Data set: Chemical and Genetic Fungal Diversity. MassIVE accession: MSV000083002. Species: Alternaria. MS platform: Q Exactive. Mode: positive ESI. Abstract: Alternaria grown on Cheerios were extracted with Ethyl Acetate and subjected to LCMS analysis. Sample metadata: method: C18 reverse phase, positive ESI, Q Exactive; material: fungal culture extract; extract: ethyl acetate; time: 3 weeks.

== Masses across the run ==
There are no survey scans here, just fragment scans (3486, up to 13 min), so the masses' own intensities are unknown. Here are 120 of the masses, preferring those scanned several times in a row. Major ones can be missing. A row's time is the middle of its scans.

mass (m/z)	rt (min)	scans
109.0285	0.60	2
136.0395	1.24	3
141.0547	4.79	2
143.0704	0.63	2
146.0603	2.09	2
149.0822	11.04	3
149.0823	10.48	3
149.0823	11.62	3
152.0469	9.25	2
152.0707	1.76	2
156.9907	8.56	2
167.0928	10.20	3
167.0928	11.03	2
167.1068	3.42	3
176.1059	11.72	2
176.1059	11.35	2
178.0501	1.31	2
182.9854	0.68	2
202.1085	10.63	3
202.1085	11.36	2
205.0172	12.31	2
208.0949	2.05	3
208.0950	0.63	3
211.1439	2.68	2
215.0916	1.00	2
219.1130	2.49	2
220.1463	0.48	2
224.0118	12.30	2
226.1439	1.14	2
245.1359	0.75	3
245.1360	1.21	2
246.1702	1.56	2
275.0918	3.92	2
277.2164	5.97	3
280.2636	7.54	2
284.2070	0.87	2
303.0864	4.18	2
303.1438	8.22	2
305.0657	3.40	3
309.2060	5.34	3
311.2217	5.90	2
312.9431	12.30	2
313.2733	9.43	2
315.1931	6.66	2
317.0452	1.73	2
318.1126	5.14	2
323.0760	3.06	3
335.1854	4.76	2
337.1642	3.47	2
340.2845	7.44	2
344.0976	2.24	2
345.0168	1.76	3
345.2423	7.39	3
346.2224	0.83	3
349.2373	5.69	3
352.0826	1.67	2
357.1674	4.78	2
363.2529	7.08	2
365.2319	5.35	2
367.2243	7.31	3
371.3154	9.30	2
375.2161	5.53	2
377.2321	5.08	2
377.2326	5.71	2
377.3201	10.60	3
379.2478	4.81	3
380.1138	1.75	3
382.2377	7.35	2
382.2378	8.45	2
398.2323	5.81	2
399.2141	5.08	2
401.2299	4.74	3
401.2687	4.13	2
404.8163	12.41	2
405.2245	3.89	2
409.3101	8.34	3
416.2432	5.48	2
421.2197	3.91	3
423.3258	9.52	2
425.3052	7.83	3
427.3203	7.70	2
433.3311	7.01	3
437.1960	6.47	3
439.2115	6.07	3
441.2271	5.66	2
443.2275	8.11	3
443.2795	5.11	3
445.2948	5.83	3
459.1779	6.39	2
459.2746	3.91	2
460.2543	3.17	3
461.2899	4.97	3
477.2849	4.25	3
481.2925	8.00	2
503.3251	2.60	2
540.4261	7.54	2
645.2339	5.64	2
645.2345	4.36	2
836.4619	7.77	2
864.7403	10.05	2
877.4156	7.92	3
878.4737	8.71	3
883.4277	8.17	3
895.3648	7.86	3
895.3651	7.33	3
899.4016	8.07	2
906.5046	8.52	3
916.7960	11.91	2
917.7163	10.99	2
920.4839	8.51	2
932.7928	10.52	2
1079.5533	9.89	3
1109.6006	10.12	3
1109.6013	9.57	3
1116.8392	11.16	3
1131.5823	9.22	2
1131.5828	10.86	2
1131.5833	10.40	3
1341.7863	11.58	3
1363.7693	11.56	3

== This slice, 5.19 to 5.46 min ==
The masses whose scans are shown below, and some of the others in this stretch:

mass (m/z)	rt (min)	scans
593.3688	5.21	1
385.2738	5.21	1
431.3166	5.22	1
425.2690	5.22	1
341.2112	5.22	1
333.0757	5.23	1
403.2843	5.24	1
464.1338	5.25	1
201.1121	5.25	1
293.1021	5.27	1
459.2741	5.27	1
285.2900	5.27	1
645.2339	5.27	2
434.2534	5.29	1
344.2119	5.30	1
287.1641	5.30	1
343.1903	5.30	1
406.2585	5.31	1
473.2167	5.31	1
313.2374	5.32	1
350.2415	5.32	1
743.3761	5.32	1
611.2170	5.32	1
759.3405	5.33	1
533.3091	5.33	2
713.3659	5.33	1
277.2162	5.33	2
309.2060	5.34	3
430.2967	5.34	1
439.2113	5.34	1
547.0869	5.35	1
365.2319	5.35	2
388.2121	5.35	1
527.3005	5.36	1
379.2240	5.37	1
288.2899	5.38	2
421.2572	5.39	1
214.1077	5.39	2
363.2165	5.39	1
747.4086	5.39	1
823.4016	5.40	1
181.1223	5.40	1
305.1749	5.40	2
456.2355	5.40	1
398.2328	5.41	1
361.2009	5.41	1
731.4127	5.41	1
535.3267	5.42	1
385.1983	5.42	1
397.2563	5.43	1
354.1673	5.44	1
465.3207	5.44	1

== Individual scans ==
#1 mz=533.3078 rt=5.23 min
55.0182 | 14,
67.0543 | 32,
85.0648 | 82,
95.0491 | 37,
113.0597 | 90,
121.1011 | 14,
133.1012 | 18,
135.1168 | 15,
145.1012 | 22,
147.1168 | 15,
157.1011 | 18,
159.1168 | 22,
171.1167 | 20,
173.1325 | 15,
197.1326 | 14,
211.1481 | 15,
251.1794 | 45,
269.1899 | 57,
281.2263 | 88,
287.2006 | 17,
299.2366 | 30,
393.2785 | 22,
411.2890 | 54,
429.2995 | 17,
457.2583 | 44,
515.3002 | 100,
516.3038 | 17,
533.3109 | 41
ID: By mass alone: 159.1168 C12H15+, 113.0597 C6H9O2+, 95.0491 C6H7O+, 85.0648 C5H9O+, 67.0543 C5H7+. Formula: undetermined. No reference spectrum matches.

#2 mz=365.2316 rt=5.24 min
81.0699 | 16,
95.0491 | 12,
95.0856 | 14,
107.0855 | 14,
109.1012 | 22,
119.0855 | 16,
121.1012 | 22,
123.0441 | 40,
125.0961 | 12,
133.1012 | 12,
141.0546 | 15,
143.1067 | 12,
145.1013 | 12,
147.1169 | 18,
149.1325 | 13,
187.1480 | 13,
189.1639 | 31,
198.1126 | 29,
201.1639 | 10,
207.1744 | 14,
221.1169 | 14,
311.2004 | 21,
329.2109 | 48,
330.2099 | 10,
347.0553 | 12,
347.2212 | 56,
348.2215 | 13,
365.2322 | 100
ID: Composition C21H33O5+; not identified further.

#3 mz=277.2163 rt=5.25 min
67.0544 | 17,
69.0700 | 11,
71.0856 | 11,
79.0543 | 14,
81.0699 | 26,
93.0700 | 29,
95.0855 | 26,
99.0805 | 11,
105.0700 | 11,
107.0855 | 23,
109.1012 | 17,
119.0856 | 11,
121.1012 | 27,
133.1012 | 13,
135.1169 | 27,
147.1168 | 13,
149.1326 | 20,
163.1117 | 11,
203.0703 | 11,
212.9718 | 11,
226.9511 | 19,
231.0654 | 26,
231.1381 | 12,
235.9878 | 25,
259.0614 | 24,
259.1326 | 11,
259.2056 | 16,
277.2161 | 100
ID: Assigned product ions: 135.1169 C10H15+, 121.1012 C9H13+, 107.0855 C8H11+, 95.0855 C7H11+, 93.0700 C7H9+, 81.0699 C6H9+. Composition C18H29O2+; not identified further.

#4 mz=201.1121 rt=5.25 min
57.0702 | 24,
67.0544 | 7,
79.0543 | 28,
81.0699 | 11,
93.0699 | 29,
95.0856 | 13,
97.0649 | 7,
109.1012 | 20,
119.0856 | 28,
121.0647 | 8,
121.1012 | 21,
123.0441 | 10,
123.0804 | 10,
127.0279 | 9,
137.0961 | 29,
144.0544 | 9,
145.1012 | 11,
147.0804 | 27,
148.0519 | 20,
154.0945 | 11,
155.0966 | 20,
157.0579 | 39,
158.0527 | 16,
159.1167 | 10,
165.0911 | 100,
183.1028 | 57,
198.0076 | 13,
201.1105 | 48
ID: Assigned product ions: 165.0911 C10H13O2+, 137.0961 C9H13O+, 119.0856 C9H11+, 93.0699 C7H9+. C10H17O4+; most likely C10H16O4 as [M+H]+. No structure assigned.

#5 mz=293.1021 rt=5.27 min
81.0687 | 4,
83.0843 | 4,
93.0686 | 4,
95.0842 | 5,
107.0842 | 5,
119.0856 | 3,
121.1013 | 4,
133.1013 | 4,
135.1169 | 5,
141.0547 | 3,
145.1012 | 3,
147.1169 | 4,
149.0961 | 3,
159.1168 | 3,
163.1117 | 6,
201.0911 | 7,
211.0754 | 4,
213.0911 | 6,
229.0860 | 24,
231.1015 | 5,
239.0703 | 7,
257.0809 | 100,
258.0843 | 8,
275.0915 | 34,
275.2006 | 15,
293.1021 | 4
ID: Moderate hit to Altenuene, COc1cc(O)c2c(c1)C1=CC(O)C(O)CC1(C)OC2=O; C15H16O6 as [M+H]+. The formula is firmer than the structure. (Organoheterocyclic compounds / Benzopyrans)

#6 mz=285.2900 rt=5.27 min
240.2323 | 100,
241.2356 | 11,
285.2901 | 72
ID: Mass differences fit C2H7N to 240.2323. Likely N-[3-(Dimethylamino)propyl]dodecanamide, CCCCCCCCCCCC(=O)NCCCN(C)C or a close isomer (C17H36N2O, [M+H]+). Class: Fatty Acyls.

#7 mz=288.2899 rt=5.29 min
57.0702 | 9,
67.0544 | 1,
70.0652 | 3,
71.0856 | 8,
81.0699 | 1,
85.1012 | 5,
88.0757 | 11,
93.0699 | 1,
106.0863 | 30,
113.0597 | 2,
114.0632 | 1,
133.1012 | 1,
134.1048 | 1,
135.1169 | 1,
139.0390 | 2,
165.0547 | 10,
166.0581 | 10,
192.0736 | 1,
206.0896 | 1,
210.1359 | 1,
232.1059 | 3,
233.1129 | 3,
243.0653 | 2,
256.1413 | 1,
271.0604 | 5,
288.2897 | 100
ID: Composition C17H38NO2+; not identified further.

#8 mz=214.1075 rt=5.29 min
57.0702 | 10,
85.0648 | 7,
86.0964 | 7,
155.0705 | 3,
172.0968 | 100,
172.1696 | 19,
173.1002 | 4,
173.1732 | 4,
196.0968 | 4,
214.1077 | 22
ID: Assigned ions: 172.0968 C8H14NO3+, 86.0964 C5H12N+, 57.0702 C4H9+. Composition C10H16NO4+; not identified further.

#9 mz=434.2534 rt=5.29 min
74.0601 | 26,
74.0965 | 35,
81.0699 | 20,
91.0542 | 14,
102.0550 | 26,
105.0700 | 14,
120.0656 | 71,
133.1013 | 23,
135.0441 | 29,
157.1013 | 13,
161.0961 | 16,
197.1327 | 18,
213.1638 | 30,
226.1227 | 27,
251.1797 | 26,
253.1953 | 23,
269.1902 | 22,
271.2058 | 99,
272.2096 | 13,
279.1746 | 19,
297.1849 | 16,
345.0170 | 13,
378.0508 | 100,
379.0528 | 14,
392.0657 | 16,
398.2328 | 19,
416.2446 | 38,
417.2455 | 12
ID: Mass differences fit 2 H2O to 398.2328. C24H36NO6+; most likely C24H35NO6 as [M+H]+. No structure assigned.

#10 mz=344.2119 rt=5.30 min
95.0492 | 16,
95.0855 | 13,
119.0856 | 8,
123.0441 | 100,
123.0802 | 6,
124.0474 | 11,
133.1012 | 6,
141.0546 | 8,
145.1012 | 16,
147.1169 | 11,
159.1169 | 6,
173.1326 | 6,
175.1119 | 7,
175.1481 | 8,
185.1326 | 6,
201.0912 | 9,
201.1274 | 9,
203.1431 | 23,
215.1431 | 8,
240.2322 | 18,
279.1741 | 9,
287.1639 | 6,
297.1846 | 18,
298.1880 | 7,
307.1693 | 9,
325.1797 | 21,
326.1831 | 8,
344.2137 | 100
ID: By mass alone: 147.1169 C11H15+, 145.1012 C11H13+, 123.0441 C7H7O2+, 95.0855 C7H11+, 95.0492 C6H7O+. Formula: undetermined. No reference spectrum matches.

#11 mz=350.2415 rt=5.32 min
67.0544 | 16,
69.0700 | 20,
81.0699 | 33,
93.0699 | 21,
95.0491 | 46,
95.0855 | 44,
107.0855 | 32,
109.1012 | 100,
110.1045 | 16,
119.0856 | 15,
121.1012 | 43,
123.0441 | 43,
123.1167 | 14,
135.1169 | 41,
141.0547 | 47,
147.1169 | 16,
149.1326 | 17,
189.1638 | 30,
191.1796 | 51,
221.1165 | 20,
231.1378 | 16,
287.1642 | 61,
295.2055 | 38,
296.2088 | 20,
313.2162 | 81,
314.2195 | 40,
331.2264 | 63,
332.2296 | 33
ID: Mass differences fit 3 H2O to 296.2088. By mass alone: 141.0547 C7H9O3+, 123.0441 C7H7O2+, 109.1012 C8H13+, 95.0855 C7H11+, 95.0491 C6H7O+. Formula: undetermined. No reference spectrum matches.

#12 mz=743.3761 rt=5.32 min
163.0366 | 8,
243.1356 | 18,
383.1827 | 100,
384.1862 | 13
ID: Fragments: 383.1827 C21H28NaO5+, 243.1356 C14H20NaO2+, 163.0366 C7H8NaO3+. Ion formula probably C42H56NaO10+. Class: Naphthopyrans.

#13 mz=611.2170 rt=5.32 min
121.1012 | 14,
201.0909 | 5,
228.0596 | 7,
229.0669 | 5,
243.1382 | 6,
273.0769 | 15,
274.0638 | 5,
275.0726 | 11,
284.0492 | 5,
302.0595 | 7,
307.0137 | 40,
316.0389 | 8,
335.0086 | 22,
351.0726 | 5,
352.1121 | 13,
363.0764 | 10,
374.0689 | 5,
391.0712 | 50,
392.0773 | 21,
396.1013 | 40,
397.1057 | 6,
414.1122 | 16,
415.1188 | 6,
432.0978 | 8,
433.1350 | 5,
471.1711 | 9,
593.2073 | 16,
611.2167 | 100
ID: Mass differences fit H2O to 593.2073. By mass alone: 121.1012 C9H13+. Formula candidates: C30H35N4O8S+, score 0.25. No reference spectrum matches.

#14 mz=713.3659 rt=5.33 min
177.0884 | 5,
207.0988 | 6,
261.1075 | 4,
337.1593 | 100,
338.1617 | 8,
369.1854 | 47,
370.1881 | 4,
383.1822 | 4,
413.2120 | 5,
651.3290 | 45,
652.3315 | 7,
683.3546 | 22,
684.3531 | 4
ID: Mass differences fit CH2O to 683.3546. Formula: undetermined. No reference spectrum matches.

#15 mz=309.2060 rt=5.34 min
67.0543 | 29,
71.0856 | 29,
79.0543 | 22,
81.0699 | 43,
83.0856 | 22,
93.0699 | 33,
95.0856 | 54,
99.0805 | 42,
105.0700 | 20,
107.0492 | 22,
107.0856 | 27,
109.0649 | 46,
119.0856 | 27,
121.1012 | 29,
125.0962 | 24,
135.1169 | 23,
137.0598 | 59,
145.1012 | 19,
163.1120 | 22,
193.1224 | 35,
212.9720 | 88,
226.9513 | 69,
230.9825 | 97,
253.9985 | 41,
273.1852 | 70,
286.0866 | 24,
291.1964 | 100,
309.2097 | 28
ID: Mass differences fit H2O to 291.1964, 2 H2O to 273.1852. Fragments: 291.1964 C18H27O3+, 273.1852 C18H25O2+. Tentatively the lipid FA 18:4;O2 (C18H28O4, [M+H]+).

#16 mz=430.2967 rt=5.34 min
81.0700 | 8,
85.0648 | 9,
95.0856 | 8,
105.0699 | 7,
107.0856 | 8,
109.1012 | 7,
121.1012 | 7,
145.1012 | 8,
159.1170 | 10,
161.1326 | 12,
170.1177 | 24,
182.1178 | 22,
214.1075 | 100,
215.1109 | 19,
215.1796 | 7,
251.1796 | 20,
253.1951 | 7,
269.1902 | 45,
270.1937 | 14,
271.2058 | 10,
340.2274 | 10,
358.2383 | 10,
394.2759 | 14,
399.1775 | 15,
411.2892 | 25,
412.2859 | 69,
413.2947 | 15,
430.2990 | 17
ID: [M+H]+ of C26H39NO4; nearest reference CCC(C)c1c(O)c(C(=O)C2C3C(C)CC(C)CC3C=CC2C2(C)OC2C)c(O)n1C, or a close isomer.

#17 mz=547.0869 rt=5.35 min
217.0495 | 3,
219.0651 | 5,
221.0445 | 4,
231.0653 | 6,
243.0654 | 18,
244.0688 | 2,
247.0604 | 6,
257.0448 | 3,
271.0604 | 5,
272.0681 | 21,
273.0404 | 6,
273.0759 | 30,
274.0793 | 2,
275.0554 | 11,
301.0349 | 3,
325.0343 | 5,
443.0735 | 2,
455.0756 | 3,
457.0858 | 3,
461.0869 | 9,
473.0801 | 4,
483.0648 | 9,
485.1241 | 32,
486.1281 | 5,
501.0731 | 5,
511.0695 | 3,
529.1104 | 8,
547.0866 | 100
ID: Mass differences fit C3H2O3 to 461.0869. C28H19O12+; most likely C28H18O12 as [M+H]+. No structure assigned.

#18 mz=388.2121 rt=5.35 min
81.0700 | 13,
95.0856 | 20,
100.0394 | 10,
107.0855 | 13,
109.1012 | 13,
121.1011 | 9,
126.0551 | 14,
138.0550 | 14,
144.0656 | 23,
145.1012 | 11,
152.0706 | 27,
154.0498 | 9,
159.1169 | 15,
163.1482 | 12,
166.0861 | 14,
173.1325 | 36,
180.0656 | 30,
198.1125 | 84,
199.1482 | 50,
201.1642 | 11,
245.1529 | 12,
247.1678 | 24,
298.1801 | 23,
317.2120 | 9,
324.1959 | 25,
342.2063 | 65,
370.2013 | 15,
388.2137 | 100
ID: Composition C22H30NO5+; not identified further.

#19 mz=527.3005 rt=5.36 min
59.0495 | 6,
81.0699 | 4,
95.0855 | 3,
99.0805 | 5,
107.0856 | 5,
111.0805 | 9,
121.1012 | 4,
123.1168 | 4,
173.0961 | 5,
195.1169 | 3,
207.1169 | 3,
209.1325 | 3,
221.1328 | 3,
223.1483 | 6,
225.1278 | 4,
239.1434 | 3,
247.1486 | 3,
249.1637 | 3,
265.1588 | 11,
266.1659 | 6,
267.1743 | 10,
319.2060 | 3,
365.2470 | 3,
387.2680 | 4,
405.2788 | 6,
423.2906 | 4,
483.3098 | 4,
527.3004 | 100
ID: Formula only (level 4): ion C31H43O7+; adduct uncertain.

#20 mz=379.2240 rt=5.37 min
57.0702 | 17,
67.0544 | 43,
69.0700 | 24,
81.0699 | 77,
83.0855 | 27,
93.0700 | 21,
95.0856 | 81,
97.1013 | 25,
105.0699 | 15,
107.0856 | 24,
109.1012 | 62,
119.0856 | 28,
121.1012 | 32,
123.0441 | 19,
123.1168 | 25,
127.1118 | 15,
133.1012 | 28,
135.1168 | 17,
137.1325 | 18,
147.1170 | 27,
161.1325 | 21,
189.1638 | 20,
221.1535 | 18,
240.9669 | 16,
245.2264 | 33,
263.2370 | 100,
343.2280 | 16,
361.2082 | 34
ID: By mass alone: 121.1012 C9H13+, 109.1012 C8H13+, 95.0856 C7H11+, 81.0699 C6H9+, 67.0544 C5H7+. Formula candidates: C20H31N2O5+, score 0.09. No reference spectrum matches.

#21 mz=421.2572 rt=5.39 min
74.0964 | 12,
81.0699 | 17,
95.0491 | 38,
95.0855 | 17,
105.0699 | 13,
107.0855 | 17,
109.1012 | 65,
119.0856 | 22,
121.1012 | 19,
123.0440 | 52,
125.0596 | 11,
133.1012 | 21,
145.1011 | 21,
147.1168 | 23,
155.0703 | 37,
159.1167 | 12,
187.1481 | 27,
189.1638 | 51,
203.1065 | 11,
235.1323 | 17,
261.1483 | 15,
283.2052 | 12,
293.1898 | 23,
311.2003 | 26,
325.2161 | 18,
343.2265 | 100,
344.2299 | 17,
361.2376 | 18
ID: Fragments: 343.2265 C22H31O3+, 109.1012 C8H13+. C24H37O6+; most likely C24H36O6 as [M+H]+. No structure assigned.

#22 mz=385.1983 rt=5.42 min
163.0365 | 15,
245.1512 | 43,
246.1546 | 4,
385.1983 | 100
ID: C21H30NaO5+; most likely C21H30O5 as [M+Na]+. No structure assigned.
Possible structures for C21H30O5 [M+Na]+ (probability): Talarolutin A, CC1CC(=O)C2=C(O1)OC1(C)CCC3C(C)(C)C(O)CC(=O)C3(C)C1C2 (0.06); CC1CC(=O)C2=C(O1)OC1(C)CCC3(O)C(C)(C)CCC(=O)C3(C)C1C2 (0.04); something else (0.90)

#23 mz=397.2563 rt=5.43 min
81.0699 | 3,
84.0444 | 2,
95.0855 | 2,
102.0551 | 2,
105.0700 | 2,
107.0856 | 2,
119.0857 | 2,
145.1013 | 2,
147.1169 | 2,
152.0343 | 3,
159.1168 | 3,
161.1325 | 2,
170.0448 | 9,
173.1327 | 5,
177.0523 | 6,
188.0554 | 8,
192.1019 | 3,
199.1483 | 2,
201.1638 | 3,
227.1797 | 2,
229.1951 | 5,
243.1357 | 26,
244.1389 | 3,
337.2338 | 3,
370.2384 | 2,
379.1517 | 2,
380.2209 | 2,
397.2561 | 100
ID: Composition C20H38NaO6+; not identified further. This ion alone may not settle the call.

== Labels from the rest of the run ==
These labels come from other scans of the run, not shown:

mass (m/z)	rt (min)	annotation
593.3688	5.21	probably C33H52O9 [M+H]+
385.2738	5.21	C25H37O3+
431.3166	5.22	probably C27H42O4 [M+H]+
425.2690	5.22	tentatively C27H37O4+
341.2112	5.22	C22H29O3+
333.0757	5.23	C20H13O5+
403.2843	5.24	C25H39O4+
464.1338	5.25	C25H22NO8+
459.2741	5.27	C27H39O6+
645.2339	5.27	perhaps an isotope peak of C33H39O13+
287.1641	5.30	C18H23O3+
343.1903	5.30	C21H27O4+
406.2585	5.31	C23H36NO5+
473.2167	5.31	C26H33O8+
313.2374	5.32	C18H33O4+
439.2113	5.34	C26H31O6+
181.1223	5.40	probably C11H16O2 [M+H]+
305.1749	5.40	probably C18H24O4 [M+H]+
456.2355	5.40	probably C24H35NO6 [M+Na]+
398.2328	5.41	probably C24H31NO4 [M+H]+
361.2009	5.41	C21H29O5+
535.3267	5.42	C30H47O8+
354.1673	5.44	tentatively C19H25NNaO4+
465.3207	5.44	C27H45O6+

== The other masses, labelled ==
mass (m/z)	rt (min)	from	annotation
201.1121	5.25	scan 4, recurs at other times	probably C10H16O4 [M+H]+ (perhaps background, or a peak's tail)
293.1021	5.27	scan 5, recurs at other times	tentatively Altenuene or an isomer, C15H16O6 [M+H]+ (perhaps background, or a peak's tail)
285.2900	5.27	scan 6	likely N-[3-(Dimethylamino)propyl]dodecanamide or an isomer, C17H36N2O [M+H]+, usually a lab contaminant
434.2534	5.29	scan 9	probably C24H35NO6 [M+H]+
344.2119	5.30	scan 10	unknown
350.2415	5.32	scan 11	unknown
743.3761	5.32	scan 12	tentatively C42H56NaO10+
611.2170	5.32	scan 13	unknown
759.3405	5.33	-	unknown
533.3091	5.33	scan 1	unknown
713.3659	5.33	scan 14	unknown
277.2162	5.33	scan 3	C18H29O2+
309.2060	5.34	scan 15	tentatively FA 18:4;O2, C18H28O4 [M+H]+
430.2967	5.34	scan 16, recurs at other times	tentatively CCC(C)c1c(O)c(C(=O)C2C3C(C)CC(C)CC3C=CC2C2(C)OC2C)c(O)n1C or an isomer, C26H39NO4 [M+H]+ (perhaps background, or a peak's tail)
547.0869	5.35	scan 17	probably C28H18O12 [M+H]+
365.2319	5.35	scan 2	C21H33O5+
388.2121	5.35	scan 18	C22H30NO5+
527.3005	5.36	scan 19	C31H43O7+
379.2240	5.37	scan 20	unknown
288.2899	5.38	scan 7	C17H38NO2+
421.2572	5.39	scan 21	probably C24H36O6 [M+H]+
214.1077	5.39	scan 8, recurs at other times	C10H16NO4+ (perhaps background, or a peak's tail)
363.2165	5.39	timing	probably [M+H]+ of the molecule that gives 385.1983 (C21H30O5)
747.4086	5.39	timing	probably [2M+Na]+ of the molecule that gives 385.1983 (C21H30O5)
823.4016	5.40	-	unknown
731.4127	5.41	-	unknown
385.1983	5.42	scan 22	probably C21H30O5 [M+Na]+
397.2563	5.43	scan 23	probably C20H38NaO6+

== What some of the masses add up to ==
- At 5.42 min, 3 masses probably come from one molecule, C21H30O5: 385.1983 [M+Na]+, 363.2165 [M+H]+ and 747.4086 [2M+Na]+.